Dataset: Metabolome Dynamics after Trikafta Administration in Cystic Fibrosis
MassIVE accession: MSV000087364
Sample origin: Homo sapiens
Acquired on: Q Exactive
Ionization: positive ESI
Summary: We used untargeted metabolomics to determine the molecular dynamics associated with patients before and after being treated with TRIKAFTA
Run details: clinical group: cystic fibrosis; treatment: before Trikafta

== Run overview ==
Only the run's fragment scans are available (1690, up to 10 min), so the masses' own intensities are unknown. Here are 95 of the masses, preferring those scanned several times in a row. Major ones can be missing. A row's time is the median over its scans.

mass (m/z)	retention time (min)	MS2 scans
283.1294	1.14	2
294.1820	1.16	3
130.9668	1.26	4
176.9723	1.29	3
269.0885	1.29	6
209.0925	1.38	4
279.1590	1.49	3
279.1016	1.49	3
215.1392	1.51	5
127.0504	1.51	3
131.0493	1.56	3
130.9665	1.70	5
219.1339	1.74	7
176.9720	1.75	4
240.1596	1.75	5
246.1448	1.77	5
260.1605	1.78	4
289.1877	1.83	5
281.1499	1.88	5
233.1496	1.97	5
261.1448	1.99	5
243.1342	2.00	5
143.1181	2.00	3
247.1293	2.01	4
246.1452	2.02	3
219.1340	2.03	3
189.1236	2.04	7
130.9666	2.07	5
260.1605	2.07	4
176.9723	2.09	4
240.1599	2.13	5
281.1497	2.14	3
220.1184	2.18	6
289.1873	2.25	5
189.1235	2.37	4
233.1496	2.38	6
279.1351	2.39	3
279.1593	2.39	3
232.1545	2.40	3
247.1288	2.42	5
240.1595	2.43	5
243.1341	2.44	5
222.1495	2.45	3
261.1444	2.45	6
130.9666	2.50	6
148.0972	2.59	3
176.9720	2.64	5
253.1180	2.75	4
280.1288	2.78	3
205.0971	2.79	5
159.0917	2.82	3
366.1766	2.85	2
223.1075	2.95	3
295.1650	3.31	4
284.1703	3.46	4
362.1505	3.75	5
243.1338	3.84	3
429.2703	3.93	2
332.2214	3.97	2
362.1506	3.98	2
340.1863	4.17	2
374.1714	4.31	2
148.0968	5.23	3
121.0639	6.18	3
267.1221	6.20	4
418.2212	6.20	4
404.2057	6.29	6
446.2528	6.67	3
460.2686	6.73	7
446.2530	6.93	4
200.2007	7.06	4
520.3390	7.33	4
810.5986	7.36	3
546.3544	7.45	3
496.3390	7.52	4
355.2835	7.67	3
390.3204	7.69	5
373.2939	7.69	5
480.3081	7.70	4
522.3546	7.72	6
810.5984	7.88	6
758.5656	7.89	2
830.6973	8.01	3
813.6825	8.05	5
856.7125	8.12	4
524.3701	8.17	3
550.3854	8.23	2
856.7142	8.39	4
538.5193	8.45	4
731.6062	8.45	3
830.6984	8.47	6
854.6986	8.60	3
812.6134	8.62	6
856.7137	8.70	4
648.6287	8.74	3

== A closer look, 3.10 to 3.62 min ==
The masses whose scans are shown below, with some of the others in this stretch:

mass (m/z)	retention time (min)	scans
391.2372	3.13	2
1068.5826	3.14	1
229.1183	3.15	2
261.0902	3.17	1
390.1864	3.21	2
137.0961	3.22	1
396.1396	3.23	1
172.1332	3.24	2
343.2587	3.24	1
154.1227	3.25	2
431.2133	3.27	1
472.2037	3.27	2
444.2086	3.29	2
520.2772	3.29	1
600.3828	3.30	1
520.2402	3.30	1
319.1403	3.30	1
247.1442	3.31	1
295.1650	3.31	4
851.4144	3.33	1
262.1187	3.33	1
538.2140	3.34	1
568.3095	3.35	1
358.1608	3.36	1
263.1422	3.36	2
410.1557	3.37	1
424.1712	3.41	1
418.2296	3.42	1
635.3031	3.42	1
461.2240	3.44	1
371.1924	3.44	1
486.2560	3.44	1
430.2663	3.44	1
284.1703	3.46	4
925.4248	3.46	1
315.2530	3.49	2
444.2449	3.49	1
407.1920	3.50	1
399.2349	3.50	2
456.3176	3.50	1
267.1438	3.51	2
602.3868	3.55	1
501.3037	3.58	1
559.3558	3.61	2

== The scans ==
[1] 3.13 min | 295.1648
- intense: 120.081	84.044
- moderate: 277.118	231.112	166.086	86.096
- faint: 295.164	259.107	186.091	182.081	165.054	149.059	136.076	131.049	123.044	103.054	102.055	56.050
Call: Likely formula C15H22N2O4 ([M+H]+, ion C15H23N2O4+). Confidence 0.97. Class: Carboxylic acids and derivatives.
Peaks: 56.050: C3H6N+; 84.044: C4H6NO+; 86.096: C5H12N+; 102.055: C4H8NO2+; 120.081: C8H10N+; 166.086: C9H12NO2+; 182.081: C9H12NO3+; 186.091: C12H12NO+; 231.112: C13H15N2O2+; 295.164: C15H23N2O4+ (precursor)

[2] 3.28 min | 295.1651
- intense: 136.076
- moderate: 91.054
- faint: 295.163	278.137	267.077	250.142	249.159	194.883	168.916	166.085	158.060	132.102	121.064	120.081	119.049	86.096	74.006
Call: H-Tyr-Leu-OH, CC(C)CC(NC(=O)C(N)Cc1ccc(O)cc1)C(=O)O or a close isomer (C15H22N2O4, [M+H]+). Confidence 0.93. Class: Carboxylic acids and derivatives.
Chance of each structure for C15H22N2O4 [M+H]+: H-Tyr-Leu-OH, CC(C)CC(NC(=O)C(N)Cc1ccc(O)cc1)C(=O)O 0.40; H-Tyr-Ile-OH, CCC(C)C(NC(=O)C(N)Cc1ccc(O)cc1)C(=O)O 0.09; other 0.51
Peaks: 86.096: C5H12N+; 91.054: C7H7+; 119.049: C8H7O+; 136.076: C8H10NO+; 295.163: C15H23N2O4+ (precursor)

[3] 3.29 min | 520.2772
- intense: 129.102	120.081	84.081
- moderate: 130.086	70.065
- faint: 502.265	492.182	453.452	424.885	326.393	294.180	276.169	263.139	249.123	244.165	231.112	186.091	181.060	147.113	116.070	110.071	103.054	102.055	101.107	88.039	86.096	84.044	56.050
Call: Tentative composition C25H38N5O7+. Confidence 0.81.
Peaks: 56.050: C3H6N+; 70.065: C4H8N+; 84.044: C4H6NO+; 84.081: C5H10N+; 102.055: C4H8NO2+; 110.071: C5H8N3+; 120.081: C8H10N+; 129.102: C6H13N2O+; 130.086: C6H12NO2+; 147.113: C6H15N2O2+; 294.180: C15H24N3O3+

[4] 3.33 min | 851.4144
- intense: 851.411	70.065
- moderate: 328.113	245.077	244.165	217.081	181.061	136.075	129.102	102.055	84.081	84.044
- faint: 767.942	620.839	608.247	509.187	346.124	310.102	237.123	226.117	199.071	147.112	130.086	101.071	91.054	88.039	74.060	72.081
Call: Likely formula C38H58N8O14 ([M+H]+, ion C38H59N8O14+). Confidence 0.93. Class: Polypeptides.
Chance of each structure for C38H58N8O14 [M+H]+: CC(C)C(NC(=O)C(Cc1ccc(O)cc1)NC(=O)C(NC(=O)C(CCC(=O)O)NC(=O)C(N)CC(=O)O)C(C)O)C(=O)N1CCCC1C(=O)NC(CCCCN)C(=O)O (in silico) 0.15; other 0.85
Peaks: 70.065: C4H8N+; 72.081: C4H10N+; 74.060: C3H8NO+; 84.044: C4H6NO+; 84.081: C5H10N+; 88.039: C3H6NO2+; 91.054: C7H7+; 101.071: C4H9N2O+; 102.055: C4H8NO2+; 129.102: C6H13N2O+; 130.086: C6H12NO2+; 136.075: C8H10NO+; 147.112: C6H15N2O2+; 181.061: C8H9N2O3+; 199.071: C8H11N2O4+; 217.081: C8H13N2O5+; 237.123: C12H17N2O3+; 244.165: C11H22N3O3+; 310.102: C13H16N3O6+; 608.247: C28H38N3O12+; 851.411: C38H59N8O14+ (precursor)

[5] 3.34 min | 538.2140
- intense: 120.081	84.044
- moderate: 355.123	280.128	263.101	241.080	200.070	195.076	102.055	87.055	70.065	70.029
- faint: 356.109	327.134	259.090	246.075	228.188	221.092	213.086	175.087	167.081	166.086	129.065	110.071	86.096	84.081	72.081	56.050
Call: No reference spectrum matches. Formula: undetermined. Fragments with one fitting formula: 129.065 C5H9N2O2+, 120.081 C8H10N+, 110.071 C5H8N3+, 102.055 C4H8NO2+, 87.055 C3H7N2O+, 86.096 C5H12N+, 84.081 C5H10N+, 84.044 C4H6NO+, 72.081 C4H10N+, 70.065 C4H8N+, 70.029 C3H4NO+, 56.050 C3H6N+.

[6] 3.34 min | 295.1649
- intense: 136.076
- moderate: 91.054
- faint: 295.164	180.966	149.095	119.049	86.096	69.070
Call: H-Tyr-Leu-OH, CC(C)CC(NC(=O)C(N)Cc1ccc(O)cc1)C(=O)O or a close isomer (C15H22N2O4, [M+H]+). Confidence 0.94.
Chance of each structure for C15H22N2O4 [M+H]+: H-Tyr-Leu-OH, CC(C)CC(NC(=O)C(N)Cc1ccc(O)cc1)C(=O)O 0.40; H-Tyr-Ile-OH, CCC(C)C(NC(=O)C(N)Cc1ccc(O)cc1)C(=O)O 0.09; other 0.51
Peaks: 86.096: C5H12N+; 91.054: C7H7+; 119.049: C8H7O+; 136.076: C8H10NO+; 295.164: C15H23N2O4+ (precursor)

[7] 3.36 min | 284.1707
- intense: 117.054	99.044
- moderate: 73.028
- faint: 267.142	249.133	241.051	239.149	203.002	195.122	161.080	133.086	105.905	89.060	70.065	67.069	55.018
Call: Likely formula C11H22O7 ([M+NH4]+, ion C11H26NO7+). Confidence 0.99.
Chance of each structure for C11H22O7 [M+NH4]+: O=C(O)CCOCCOCCOCCOCCO (in silico) 0.10; O=C(CCOCCOCCOCCO)OCCO (in silico) 0.05; other 0.85
Peaks: 55.018: C3H3O+; 73.028: C3H5O2+; 89.060: C4H9O2+; 99.044: C5H7O2+; 117.054: C5H9O3+; 133.086: C6H13O3+; 195.122: C8H19O5+ (C3H7NO2 lost); 239.149: C10H23O6+ (CH3NO lost); 249.133: C11H21O6+ (H2O + NH3 lost); 267.142: C11H23O7+ (NH3 lost)

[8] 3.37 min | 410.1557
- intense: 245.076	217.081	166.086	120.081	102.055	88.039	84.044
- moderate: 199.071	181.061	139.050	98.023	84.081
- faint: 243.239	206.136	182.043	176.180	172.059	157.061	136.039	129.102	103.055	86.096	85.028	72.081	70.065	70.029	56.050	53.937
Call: Tentatively Asp-Glu-Phe, NC(CC(=O)O)C(=O)NC(CCC(=O)O)C(=O)NC(Cc1ccccc1)C(=O)O or a related isomer (C18H23N3O8, [M+H]+). Confidence 0.62. Class: Polypeptides.
Peaks: 56.050: C3H6N+; 70.029: C3H4NO+; 70.065: C4H8N+; 72.081: C4H10N+; 84.044: C4H6NO+; 84.081: C5H10N+; 85.028: C4H5O2+; 86.096: C5H12N+; 88.039: C3H6NO2+; 98.023: C4H4NO2+; 102.055: C4H8NO2+; 103.055: C8H7+; 120.081: C8H10N+; 129.102: C6H13N2O+; 136.039: C7H6NO2+; 139.050: C6H7N2O2+; 157.061: C6H9N2O3+; 166.086: C9H12NO2+; 172.059: C7H10NO4+; 181.061: C8H9N2O3+; 199.071: C8H11N2O4+; 217.081: C8H13N2O5+; 245.076: C9H13N2O6+

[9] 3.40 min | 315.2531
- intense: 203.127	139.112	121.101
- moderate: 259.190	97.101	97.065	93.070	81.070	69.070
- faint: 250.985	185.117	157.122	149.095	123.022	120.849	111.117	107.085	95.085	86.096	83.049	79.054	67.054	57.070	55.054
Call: C18H34O4, seen as [M+H]+. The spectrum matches Dibutyl sebacate, CCCCOC(=O)CCCCCCCCC(=O)OCCCC (MSI level 2). Belongs to Lipids and lipid-like molecules > Fatty Acyls.
Peaks: 55.054: C4H7+; 57.070: C4H9+ (piece *CCCC); 67.054: C5H7+; 69.070: C5H9+; 79.054: C6H7+; 81.070: C6H9+; 83.049: C5H7O+; 93.070: C7H9+; 95.085: C7H11+; 97.065: C6H9O+; 97.101: C7H13+; 107.085: C8H11+; 111.117: C8H15+; 121.101: C9H13+; 139.112: C9H15O+; 149.095: C10H13O+; 157.122: C9H17O2+ (piece *CCCCC(=O)OCCCC); 185.117: C10H17O3+; 203.127: C10H19O4+; 259.190: C14H27O4+ (piece *OC(=O)CCCCCCCCC(=O)OCCCC)

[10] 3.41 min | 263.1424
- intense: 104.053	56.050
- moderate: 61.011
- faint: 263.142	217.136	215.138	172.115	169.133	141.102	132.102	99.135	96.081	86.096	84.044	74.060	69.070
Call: Likely formula C11H22N2O3S ([M+H]+, ion C11H23N2O3S+). Confidence 1.00.
Chance of each structure for C11H22N2O3S [M+H]+: methionylisoleucine, CCC(C)C(NC(=O)C(N)CCSC)C(=O)O 0.42; Met-Leu, CSCCC(N)C(=O)NC(CC(C)C)C(=O)O 0.17; other 0.41
Peaks: 56.050: C3H6N+; 61.011: C2H5S+; 74.060: C3H8NO+; 86.096: C5H12N+; 104.053: C4H10NS+; 132.102: C6H14NO2+; 169.133: C9H17N2O+ (C2H6O2S lost); 215.138: C10H19N2O3+ (CH4S lost); 263.142: C11H23N2O3S+ (precursor)

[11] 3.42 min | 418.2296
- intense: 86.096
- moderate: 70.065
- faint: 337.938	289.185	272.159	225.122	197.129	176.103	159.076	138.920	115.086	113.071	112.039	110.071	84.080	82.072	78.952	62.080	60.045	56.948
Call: Likely formula C17H31N5O7 ([M+H]+, ion C17H32N5O7+). Confidence 0.96.
Peaks: 60.045: C2H6NO+; 70.065: C4H8N+; 84.080: C5H10N+; 86.096: C5H12N+; 110.071: C5H8N3+; 113.071: C5H9N2O+; 115.086: C5H11N2O+; 159.076: C6H11N2O3+; 176.103: C6H14N3O3+; 225.122: C11H17N2O3+; 272.159: C12H22N3O4+; 289.185: C12H25N4O4+

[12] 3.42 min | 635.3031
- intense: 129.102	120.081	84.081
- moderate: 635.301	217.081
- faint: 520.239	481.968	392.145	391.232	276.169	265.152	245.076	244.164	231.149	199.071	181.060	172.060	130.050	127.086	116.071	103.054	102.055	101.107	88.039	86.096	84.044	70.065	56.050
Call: Likely formula C29H42N6O10 ([M+H]+, ion C29H43N6O10+). Confidence 0.97. Class: Polypeptides.
Chance of each structure for C29H42N6O10 [M+H]+: NCCCCC(NC(=O)C(Cc1ccccc1)NC(=O)C(CCC(=O)O)NC(=O)C(N)CC(=O)O)C(=O)N1CCCC1C(=O)O (in silico) 0.20; other 0.80
Peaks: 70.065: C4H8N+; 84.044: C4H6NO+; 84.081: C5H10N+; 102.055: C4H8NO2+; 120.081: C8H10N+; 129.102: C6H13N2O+; 181.060: C8H9N2O3+; 217.081: C8H13N2O5+; 245.076: C9H13N2O6+; 276.169: C15H22N3O2+; 392.145: C18H22N3O7+; 635.301: C29H43N6O10+ (precursor)

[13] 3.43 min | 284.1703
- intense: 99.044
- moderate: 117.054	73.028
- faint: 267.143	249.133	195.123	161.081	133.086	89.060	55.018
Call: Composition C11H26NO7+; not identified further. Confidence 1.00.
Peaks: 55.018: C3H3O+; 73.028: C3H5O2+; 89.060: C4H9O2+; 99.044: C5H7O2+; 117.054: C5H9O3+; 249.133: C11H21O6+ (H2O + NH3 lost); 267.143: C11H23O7+ (NH3 lost)

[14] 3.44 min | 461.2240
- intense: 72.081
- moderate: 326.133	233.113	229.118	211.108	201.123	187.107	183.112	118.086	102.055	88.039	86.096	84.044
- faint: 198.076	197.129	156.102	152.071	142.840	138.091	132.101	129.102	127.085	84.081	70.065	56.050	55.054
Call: Likely formula C19H32N4O9 ([M+H]+, ion C19H33N4O9+). Confidence 0.99. Class: Polypeptides.
Chance of each structure for C19H32N4O9 [M+H]+: CC(C)C(NC(=O)C(CC(=O)O)NC(=O)C(NC(=O)C(N)CCC(=O)O)C(C)C)C(=O)O (in silico) 0.17; other 0.83
Peaks: 55.054: C4H7+; 56.050: C3H6N+; 70.065: C4H8N+; 72.081: C4H10N+; 84.044: C4H6NO+; 84.081: C5H10N+; 86.096: C5H12N+; 88.039: C3H6NO2+; 102.055: C4H8NO2+; 118.086: C5H12NO2+; 127.085: C6H11N2O+; 129.102: C6H13N2O+; 132.101: C6H14NO2+; 138.091: C8H12NO+; 156.102: C8H14NO2+; 183.112: C9H15N2O2+; 187.107: C8H15N2O3+; 197.129: C10H17N2O2+; 198.076: C9H12NO4+; 201.123: C9H17N2O3+; 211.108: C10H15N2O3+; 229.118: C10H17N2O4+; 233.113: C9H17N2O5+; 326.133: C14H20N3O6+

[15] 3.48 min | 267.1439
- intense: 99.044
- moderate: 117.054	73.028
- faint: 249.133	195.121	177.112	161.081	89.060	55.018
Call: Appears at about the same time as scan 7, and the two masses fit one molecule, C11H22O7, as [M+NH4]+ there and [M+H]+ here. That would make the ion C11H23O7+.
Chance of each structure for C11H22O7 [M+H]+: O=C(O)CCOCCOCCOCCOCCO (in silico) 0.04; O=C(CCO)OCCOCCOCCOCCO (in silico) 0.03; O=C(CCOCCO)OCCOCCOCCO (in silico) 0.03; other 0.90
Peaks: 55.018: C3H3O+; 73.028: C3H5O2+; 89.060: C4H9O2+; 99.044: C5H7O2+; 117.054: C5H9O3+; 161.081: C7H13O4+

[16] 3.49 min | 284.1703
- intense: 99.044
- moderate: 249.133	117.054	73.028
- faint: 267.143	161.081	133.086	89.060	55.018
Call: Composition C11H26NO7+; not identified further. Confidence 1.00.
Peaks: 55.018: C3H3O+; 73.028: C3H5O2+; 89.060: C4H9O2+; 99.044: C5H7O2+; 117.054: C5H9O3+; 249.133: C11H21O6+ (H2O + NH3 lost); 267.143: C11H23O7+ (NH3 lost)

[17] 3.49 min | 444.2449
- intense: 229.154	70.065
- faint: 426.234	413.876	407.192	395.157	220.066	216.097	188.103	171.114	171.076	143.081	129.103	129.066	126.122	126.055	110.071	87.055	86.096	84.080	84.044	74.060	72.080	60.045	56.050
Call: Likely formula C19H33N5O7 ([M+H]+, ion C19H34N5O7+). Confidence 1.00.
Peaks: 70.065: C4H8N+; 74.060: C3H8NO+; 84.044: C4H6NO+; 86.096: C5H12N+; 87.055: C3H7N2O+; 126.055: C6H8NO2+; 129.066: C5H9N2O2+; 143.081: C6H11N2O2+; 171.076: C7H11N2O3+; 188.103: C7H14N3O3+; 216.097: C8H14N3O4+; 229.154: C11H21N2O3+; 426.234: C19H32N5O6+ (H2O lost)

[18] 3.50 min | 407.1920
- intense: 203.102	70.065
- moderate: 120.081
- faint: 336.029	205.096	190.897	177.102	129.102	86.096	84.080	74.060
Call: Likely formula C19H26N4O6 ([M+H]+, ion C19H27N4O6+). Confidence 1.00. Class: Polypeptides.
Chance of each structure for C19H26N4O6 [M+H]+: NCC(=O)NC(Cc1ccccc1)C(=O)N1CCCC1C(=O)NC(CO)C(=O)O (in silico) 0.22; other 0.78
Peaks: 70.065: C4H8N+; 84.080: C5H10N+; 120.081: C8H10N+; 129.102: C6H13N2O+; 177.102: C10H13N2O+; 203.102: C8H15N2O4+

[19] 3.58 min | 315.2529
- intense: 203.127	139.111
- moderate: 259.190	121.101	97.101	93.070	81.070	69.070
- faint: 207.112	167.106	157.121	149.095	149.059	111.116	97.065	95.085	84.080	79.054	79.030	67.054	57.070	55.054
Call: [M+H]+, C18H34O4, CCCCOC(=O)CCCCCCCCC(=O)OCCCC, Dibutyl sebacate [level 2]. Compound class: Fatty Acyls.
Peaks: 55.054: C4H7+; 57.070: C4H9+ (piece *CCCC); 67.054: C5H7+; 69.070: C5H9+; 79.054: C6H7+; 81.070: C6H9+; 93.070: C7H9+; 95.085: C7H11+; 97.065: C6H9O+; 97.101: C7H13+; 111.116: C8H15+; 121.101: C9H13+; 139.111: C9H15O+; 149.095: C10H13O+; 157.121: C9H17O2+ (piece *CCCCC(=O)OCCCC); 167.106: C10H15O2+; 203.127: C10H19O4+; 259.190: C14H27O4+ (piece *OC(=O)CCCCCCCCC(=O)OCCCC)

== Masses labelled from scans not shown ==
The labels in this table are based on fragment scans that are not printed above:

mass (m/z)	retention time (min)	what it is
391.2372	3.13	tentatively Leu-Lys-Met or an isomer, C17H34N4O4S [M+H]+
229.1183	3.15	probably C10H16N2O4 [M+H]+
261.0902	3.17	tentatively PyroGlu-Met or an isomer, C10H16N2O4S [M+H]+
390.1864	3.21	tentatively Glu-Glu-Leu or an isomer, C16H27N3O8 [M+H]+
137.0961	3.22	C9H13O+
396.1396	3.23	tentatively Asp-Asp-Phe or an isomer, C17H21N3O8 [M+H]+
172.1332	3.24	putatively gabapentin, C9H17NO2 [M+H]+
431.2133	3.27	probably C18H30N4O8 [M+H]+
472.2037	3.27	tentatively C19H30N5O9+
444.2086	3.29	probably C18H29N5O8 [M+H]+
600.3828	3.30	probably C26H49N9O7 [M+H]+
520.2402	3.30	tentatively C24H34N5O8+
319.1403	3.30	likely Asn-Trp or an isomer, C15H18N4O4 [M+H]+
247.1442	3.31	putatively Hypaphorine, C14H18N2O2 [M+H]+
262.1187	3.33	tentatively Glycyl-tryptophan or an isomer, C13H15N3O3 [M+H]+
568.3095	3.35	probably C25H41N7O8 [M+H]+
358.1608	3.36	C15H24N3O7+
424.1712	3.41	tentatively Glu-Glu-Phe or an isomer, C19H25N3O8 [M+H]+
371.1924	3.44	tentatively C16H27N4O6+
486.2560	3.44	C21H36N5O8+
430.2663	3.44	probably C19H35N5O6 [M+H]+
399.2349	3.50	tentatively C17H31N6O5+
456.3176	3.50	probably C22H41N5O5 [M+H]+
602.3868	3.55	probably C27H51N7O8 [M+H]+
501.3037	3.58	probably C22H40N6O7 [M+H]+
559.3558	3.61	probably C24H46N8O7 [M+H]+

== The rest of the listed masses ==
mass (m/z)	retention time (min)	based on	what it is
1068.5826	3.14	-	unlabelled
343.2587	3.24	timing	probably [2M+H]+ of the molecule that gives 172.1332 (putatively gabapentin)
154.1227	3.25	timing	probably [M+H-H2O]+ of the molecule that gives 172.1332 (putatively gabapentin)
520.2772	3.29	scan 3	tentatively C25H38N5O7+
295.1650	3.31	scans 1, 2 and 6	H-Tyr-Leu-OH or an isomer, C15H22N2O4 [M+H]+
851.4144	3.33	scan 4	probably C38H58N8O14 [M+H]+
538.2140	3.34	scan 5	unlabelled
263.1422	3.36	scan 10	probably C11H22N2O3S [M+H]+
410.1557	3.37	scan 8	tentatively Asp-Glu-Phe or an isomer, C18H23N3O8 [M+H]+
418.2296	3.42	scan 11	probably C17H31N5O7 [M+H]+
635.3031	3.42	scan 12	probably C29H42N6O10 [M+H]+
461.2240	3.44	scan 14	probably C19H32N4O9 [M+H]+
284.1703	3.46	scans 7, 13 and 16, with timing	probably [M+NH4]+ of the molecule that gives 267.1438 (C11H22O7)
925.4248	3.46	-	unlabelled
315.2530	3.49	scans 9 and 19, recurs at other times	putatively Dibutyl sebacate, C18H34O4 [M+H]+, usually a lab contaminant (perhaps background, or a peak's tail)
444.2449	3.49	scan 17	probably C19H33N5O7 [M+H]+
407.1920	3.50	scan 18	probably C19H26N4O6 [M+H]+
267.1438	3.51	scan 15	probably C11H22O7 [M+H]+

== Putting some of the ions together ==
- At 3.24 min, 3 masses probably come from one molecule, putatively gabapentin (C9H17NO2): 172.1332 [M+H]+, 154.1227 [M+H-H2O]+ and 343.2587 [2M+H]+.
- At 3.51 min, 2 masses probably come from one molecule, C11H22O7: 267.1438 [M+H]+ and 284.1703 [M+NH4]+.